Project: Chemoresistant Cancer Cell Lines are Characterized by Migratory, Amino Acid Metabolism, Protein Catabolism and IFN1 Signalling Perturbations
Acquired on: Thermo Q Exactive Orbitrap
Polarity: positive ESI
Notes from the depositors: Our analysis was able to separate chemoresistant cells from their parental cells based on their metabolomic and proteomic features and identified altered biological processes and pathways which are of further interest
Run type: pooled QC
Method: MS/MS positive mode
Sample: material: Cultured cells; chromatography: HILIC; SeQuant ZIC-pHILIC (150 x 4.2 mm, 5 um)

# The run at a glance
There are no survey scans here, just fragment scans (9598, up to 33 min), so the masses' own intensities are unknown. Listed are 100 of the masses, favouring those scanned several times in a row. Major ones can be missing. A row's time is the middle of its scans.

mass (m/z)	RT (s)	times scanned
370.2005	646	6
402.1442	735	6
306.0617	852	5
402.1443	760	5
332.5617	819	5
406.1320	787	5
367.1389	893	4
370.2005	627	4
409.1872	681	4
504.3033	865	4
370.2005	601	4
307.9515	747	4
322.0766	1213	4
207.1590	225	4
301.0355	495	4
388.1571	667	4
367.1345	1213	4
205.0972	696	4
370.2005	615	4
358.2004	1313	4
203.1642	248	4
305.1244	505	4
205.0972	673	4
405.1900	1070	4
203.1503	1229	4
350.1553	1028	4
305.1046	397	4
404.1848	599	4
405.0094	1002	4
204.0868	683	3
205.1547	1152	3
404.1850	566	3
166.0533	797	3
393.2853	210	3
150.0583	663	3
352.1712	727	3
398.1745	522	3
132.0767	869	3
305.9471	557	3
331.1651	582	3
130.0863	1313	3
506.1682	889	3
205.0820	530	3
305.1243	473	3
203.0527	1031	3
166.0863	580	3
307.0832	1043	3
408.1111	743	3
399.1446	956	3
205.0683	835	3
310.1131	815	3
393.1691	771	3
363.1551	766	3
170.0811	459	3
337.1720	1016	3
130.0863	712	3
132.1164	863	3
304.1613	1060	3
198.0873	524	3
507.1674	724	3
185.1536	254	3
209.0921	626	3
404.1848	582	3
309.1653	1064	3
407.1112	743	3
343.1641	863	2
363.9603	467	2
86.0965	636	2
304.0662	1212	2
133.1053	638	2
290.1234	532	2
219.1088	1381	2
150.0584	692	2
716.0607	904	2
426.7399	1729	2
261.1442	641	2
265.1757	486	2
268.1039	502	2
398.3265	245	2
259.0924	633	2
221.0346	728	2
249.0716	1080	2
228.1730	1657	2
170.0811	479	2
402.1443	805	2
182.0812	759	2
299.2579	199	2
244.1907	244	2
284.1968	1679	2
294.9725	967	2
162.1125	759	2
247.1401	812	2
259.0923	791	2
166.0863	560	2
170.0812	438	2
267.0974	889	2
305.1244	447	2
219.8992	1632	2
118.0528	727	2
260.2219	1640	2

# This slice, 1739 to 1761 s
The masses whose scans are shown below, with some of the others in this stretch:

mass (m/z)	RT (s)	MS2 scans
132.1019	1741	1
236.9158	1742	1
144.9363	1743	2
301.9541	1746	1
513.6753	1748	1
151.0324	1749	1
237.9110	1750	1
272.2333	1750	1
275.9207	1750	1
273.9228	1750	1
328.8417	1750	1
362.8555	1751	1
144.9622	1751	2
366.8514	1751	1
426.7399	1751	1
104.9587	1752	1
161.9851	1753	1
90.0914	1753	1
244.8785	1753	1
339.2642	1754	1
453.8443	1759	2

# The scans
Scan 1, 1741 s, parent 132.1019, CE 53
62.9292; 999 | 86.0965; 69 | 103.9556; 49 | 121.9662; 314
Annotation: Composition C6H14NO2+; not identified further. Much of the strong signal is not assigned to this ion. The spectrum may be mixed.

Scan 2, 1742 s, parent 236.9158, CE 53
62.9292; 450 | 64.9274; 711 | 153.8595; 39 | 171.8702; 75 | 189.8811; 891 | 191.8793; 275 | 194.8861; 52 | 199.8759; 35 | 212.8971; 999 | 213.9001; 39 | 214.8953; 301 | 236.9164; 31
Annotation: Reads as inorganic or metal-containing ion. Estimated probability 0.80.

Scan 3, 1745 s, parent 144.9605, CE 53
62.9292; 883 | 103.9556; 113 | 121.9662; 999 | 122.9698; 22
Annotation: Reads as inorganic or metal-containing ion. Estimated probability 0.80. The spectrum may be mixed.

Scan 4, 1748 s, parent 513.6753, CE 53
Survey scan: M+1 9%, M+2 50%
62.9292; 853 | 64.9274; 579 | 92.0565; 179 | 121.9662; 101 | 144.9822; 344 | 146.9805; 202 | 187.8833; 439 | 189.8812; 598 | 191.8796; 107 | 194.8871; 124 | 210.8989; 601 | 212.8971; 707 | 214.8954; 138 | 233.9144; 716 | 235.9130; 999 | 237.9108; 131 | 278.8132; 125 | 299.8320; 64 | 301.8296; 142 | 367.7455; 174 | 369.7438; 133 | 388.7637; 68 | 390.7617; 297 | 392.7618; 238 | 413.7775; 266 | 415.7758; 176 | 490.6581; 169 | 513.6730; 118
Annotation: Reads as inorganic or metal-containing ion. Estimated probability 0.80.

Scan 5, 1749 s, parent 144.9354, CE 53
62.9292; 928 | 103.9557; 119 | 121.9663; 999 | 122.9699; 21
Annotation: Reads as inorganic or metal-containing ion. Estimated probability 0.80. The spectrum may be mixed.

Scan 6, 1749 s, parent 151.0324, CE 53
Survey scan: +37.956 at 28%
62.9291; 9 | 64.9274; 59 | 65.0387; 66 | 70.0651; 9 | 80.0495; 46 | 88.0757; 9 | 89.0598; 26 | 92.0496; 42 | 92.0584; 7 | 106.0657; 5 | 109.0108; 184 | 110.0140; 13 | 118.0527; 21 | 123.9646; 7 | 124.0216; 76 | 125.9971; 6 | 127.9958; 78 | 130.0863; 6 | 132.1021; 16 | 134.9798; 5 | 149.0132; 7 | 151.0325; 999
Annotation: [M+H]+ of C7H6N2S; best candidate, uncertain: 2-Aminobenzothiazole, Nc1nc2ccccc2s1. The call may need more than this one scan. Estimated probability 0.62.
Chance of each structure for C7H6N2S [M+H]+:
  2-Aminobenzothiazole, Nc1nc2ccccc2s1: 62%
  none of these: 38%
Peaks:
  65.0387: C5H5+ loss of C2H2N2S
  80.0495: C5H6N+ loss of C2HNS
  92.0496: C6H6N+ loss of CHNS
  109.0108: C6H5S+ loss of CH2N2
  118.0527: C7H6N2+•
  124.0216: C6H6NS+ loss of HCN
  151.0325: precursor

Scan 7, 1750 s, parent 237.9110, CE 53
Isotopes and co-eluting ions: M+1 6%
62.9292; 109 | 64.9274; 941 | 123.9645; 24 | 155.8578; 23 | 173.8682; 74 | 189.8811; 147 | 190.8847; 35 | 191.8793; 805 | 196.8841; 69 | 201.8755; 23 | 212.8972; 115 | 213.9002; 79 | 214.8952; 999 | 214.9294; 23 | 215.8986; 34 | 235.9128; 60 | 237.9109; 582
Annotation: Reads as inorganic or metal-containing ion. Estimated probability 0.80.

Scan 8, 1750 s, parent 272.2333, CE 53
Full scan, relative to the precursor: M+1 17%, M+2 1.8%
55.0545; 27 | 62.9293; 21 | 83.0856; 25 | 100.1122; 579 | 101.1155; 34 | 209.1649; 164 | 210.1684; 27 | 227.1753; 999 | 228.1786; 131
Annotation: Formula only (level 4): C14H29N3O2, [M+H]+.
Peaks:
  100.1122: C6H14N+
  209.1649: C12H21N2O+
  227.1753: C12H23N2O2+ loss of C2H7N

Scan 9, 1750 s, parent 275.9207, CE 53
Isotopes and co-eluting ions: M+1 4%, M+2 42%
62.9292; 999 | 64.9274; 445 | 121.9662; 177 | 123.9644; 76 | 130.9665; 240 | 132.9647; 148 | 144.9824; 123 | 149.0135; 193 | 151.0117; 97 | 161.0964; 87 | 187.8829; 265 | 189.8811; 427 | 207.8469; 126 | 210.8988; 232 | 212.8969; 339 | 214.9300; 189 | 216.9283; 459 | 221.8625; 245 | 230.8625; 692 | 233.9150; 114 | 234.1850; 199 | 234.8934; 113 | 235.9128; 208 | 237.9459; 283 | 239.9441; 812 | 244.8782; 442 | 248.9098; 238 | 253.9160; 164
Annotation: Reads as inorganic or metal-containing ion. Estimated probability 0.80.

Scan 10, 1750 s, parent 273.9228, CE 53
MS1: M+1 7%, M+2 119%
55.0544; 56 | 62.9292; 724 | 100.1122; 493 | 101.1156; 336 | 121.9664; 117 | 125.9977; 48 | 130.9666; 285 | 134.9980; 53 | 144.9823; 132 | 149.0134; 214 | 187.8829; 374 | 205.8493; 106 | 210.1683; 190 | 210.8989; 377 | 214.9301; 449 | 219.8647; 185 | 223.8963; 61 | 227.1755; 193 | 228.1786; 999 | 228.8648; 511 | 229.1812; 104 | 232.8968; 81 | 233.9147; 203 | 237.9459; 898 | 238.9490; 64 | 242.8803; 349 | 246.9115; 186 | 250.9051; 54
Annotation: Reads as inorganic or metal-containing ion. Estimated probability 0.80.

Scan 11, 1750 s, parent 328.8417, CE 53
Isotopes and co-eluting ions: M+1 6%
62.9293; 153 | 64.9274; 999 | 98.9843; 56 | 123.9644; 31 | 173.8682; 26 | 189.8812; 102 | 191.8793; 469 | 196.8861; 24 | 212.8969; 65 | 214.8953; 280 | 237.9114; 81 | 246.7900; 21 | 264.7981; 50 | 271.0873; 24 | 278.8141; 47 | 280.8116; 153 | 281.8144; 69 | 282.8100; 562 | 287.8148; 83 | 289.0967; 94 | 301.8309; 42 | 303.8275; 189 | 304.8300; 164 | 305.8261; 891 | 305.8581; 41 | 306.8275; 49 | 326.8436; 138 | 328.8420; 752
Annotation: Reads as inorganic or metal-containing ion. Estimated probability 0.80.

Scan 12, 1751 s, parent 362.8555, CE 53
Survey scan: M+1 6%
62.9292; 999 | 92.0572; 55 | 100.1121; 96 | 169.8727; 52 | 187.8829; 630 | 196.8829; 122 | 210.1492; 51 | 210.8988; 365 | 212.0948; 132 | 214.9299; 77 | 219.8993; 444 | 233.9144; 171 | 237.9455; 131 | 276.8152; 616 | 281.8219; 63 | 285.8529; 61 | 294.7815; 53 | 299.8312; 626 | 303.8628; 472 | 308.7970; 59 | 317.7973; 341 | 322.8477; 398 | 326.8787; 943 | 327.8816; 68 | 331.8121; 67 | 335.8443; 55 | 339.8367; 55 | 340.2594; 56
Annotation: Reads as inorganic or metal-containing ion. Estimated probability 0.80.

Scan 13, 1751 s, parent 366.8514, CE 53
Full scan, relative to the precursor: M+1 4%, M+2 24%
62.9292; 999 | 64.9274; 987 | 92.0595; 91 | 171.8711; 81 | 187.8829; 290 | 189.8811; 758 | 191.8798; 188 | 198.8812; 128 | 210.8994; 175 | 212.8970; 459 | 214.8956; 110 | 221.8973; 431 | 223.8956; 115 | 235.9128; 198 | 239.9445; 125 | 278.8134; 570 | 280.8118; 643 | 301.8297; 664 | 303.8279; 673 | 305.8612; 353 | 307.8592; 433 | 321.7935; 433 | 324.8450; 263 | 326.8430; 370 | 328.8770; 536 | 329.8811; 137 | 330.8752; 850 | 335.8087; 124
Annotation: Reads as inorganic or metal-containing ion. Estimated probability 0.80.

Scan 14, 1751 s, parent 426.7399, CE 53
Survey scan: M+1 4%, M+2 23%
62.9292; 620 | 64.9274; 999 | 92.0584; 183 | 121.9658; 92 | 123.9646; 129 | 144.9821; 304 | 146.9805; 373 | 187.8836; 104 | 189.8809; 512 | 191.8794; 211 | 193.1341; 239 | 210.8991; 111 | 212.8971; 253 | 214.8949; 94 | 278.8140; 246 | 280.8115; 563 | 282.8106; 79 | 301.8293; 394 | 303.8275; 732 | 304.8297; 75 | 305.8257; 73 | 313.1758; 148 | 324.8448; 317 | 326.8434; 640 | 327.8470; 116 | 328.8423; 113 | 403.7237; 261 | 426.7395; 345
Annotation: Reads as inorganic or metal-containing ion. Estimated probability 0.80.

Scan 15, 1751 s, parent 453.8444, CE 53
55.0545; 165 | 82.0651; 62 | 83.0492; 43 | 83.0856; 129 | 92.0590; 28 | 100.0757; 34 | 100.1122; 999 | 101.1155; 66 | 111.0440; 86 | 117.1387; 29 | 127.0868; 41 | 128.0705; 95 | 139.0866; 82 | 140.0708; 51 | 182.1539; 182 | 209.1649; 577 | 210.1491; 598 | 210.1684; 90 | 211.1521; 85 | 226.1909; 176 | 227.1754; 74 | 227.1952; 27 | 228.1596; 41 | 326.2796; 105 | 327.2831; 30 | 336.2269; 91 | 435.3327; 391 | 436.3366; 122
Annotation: Small ions: 140.0708 C7H10NO2+, 139.0866 C7H11N2O+, 128.0705 C6H10NO2+, 111.0440 C6H7O2+, 100.1122 C6H14N+, 83.0856 C6H11+, 82.0651 C5H8N+, 55.0545 C4H7+. No confident formula. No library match. The spectrum may be mixed.

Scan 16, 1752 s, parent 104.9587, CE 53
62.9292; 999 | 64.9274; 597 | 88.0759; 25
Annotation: Reads as inorganic or metal-containing ion. Estimated probability 0.80.

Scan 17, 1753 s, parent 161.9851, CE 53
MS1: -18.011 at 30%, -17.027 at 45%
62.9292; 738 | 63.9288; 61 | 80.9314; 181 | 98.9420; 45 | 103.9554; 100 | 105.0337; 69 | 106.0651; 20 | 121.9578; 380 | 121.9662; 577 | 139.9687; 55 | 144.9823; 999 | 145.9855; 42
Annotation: Reads as inorganic or metal-containing ion. Estimated probability 0.65.

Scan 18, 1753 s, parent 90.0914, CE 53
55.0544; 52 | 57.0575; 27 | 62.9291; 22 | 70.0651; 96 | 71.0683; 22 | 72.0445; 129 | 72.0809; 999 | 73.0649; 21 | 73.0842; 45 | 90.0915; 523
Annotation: Composition C4H12NO+; not identified further. Estimated probability 1.00.
Peaks:
  55.0544: C4H7+ loss of H2O + NH3
  72.0809: C4H10N+ loss of H2O
  90.0915: precursor

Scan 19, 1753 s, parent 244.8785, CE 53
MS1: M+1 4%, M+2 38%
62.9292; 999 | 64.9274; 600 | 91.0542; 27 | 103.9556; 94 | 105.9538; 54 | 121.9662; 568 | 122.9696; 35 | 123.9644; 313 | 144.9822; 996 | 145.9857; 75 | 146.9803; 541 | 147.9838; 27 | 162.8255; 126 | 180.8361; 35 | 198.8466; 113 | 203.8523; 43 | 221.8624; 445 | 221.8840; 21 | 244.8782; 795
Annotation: Reads as inorganic or metal-containing ion. Estimated probability 0.80.

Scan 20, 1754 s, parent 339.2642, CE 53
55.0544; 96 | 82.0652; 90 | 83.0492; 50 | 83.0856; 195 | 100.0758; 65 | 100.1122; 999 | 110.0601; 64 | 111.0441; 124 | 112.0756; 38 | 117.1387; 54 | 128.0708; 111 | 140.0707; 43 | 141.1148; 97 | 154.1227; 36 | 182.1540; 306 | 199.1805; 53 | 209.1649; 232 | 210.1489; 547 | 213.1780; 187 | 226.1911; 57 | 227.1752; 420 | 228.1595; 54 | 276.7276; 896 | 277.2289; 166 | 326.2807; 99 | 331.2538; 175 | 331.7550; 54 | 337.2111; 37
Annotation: Small ions: 128.0708 C6H10NO2+, 117.1387 C6H17N2+, 111.0441 C6H7O2+, 110.0601 C6H8NO+, 100.1122 C6H14N+, 100.0758 C5H10NO+, 83.0856 C6H11+, 83.0492 C5H7O+, 82.0652 C5H8N+, 55.0544 C4H7+. No confident formula. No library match.

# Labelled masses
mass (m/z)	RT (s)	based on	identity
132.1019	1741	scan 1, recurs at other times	probably C6H14NO2+ (the spectrum may be mixed) (perhaps background, or a peak's tail)
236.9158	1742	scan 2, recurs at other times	probably an inorganic or metal-containing ion (perhaps background, or a peak's tail)
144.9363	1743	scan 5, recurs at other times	probably an inorganic or metal-containing ion (perhaps background, or a peak's tail)
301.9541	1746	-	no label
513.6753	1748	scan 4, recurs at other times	probably an inorganic or metal-containing ion (perhaps background, or a peak's tail)
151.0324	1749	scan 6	tentatively 2-Aminobenzothiazole, C7H6N2S [M+H]+
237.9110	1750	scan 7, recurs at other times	probably an inorganic or metal-containing ion (perhaps background, or a peak's tail)
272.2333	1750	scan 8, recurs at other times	probably C14H29N3O2 [M+H]+ (perhaps background, or a peak's tail)
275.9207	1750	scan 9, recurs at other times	probably an inorganic or metal-containing ion (perhaps background, or a peak's tail)
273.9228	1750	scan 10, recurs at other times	probably an inorganic or metal-containing ion (perhaps background, or a peak's tail)
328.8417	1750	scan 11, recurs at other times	probably an inorganic or metal-containing ion (perhaps background, or a peak's tail)
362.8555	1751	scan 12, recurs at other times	probably an inorganic or metal-containing ion (perhaps background, or a peak's tail)
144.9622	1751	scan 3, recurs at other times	probably an inorganic or metal-containing ion (perhaps background, or a peak's tail)
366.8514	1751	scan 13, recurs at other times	probably an inorganic or metal-containing ion (perhaps background, or a peak's tail)
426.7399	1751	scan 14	probably an inorganic or metal-containing ion
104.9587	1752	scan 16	probably an inorganic or metal-containing ion
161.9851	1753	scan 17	probably an inorganic or metal-containing ion
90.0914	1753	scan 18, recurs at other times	C4H12NO+ (perhaps background, or a peak's tail)
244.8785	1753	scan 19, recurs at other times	probably an inorganic or metal-containing ion (perhaps background, or a peak's tail)
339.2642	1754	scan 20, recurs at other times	no label (perhaps background, or a peak's tail)
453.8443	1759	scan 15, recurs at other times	no label (perhaps background, or a peak's tail)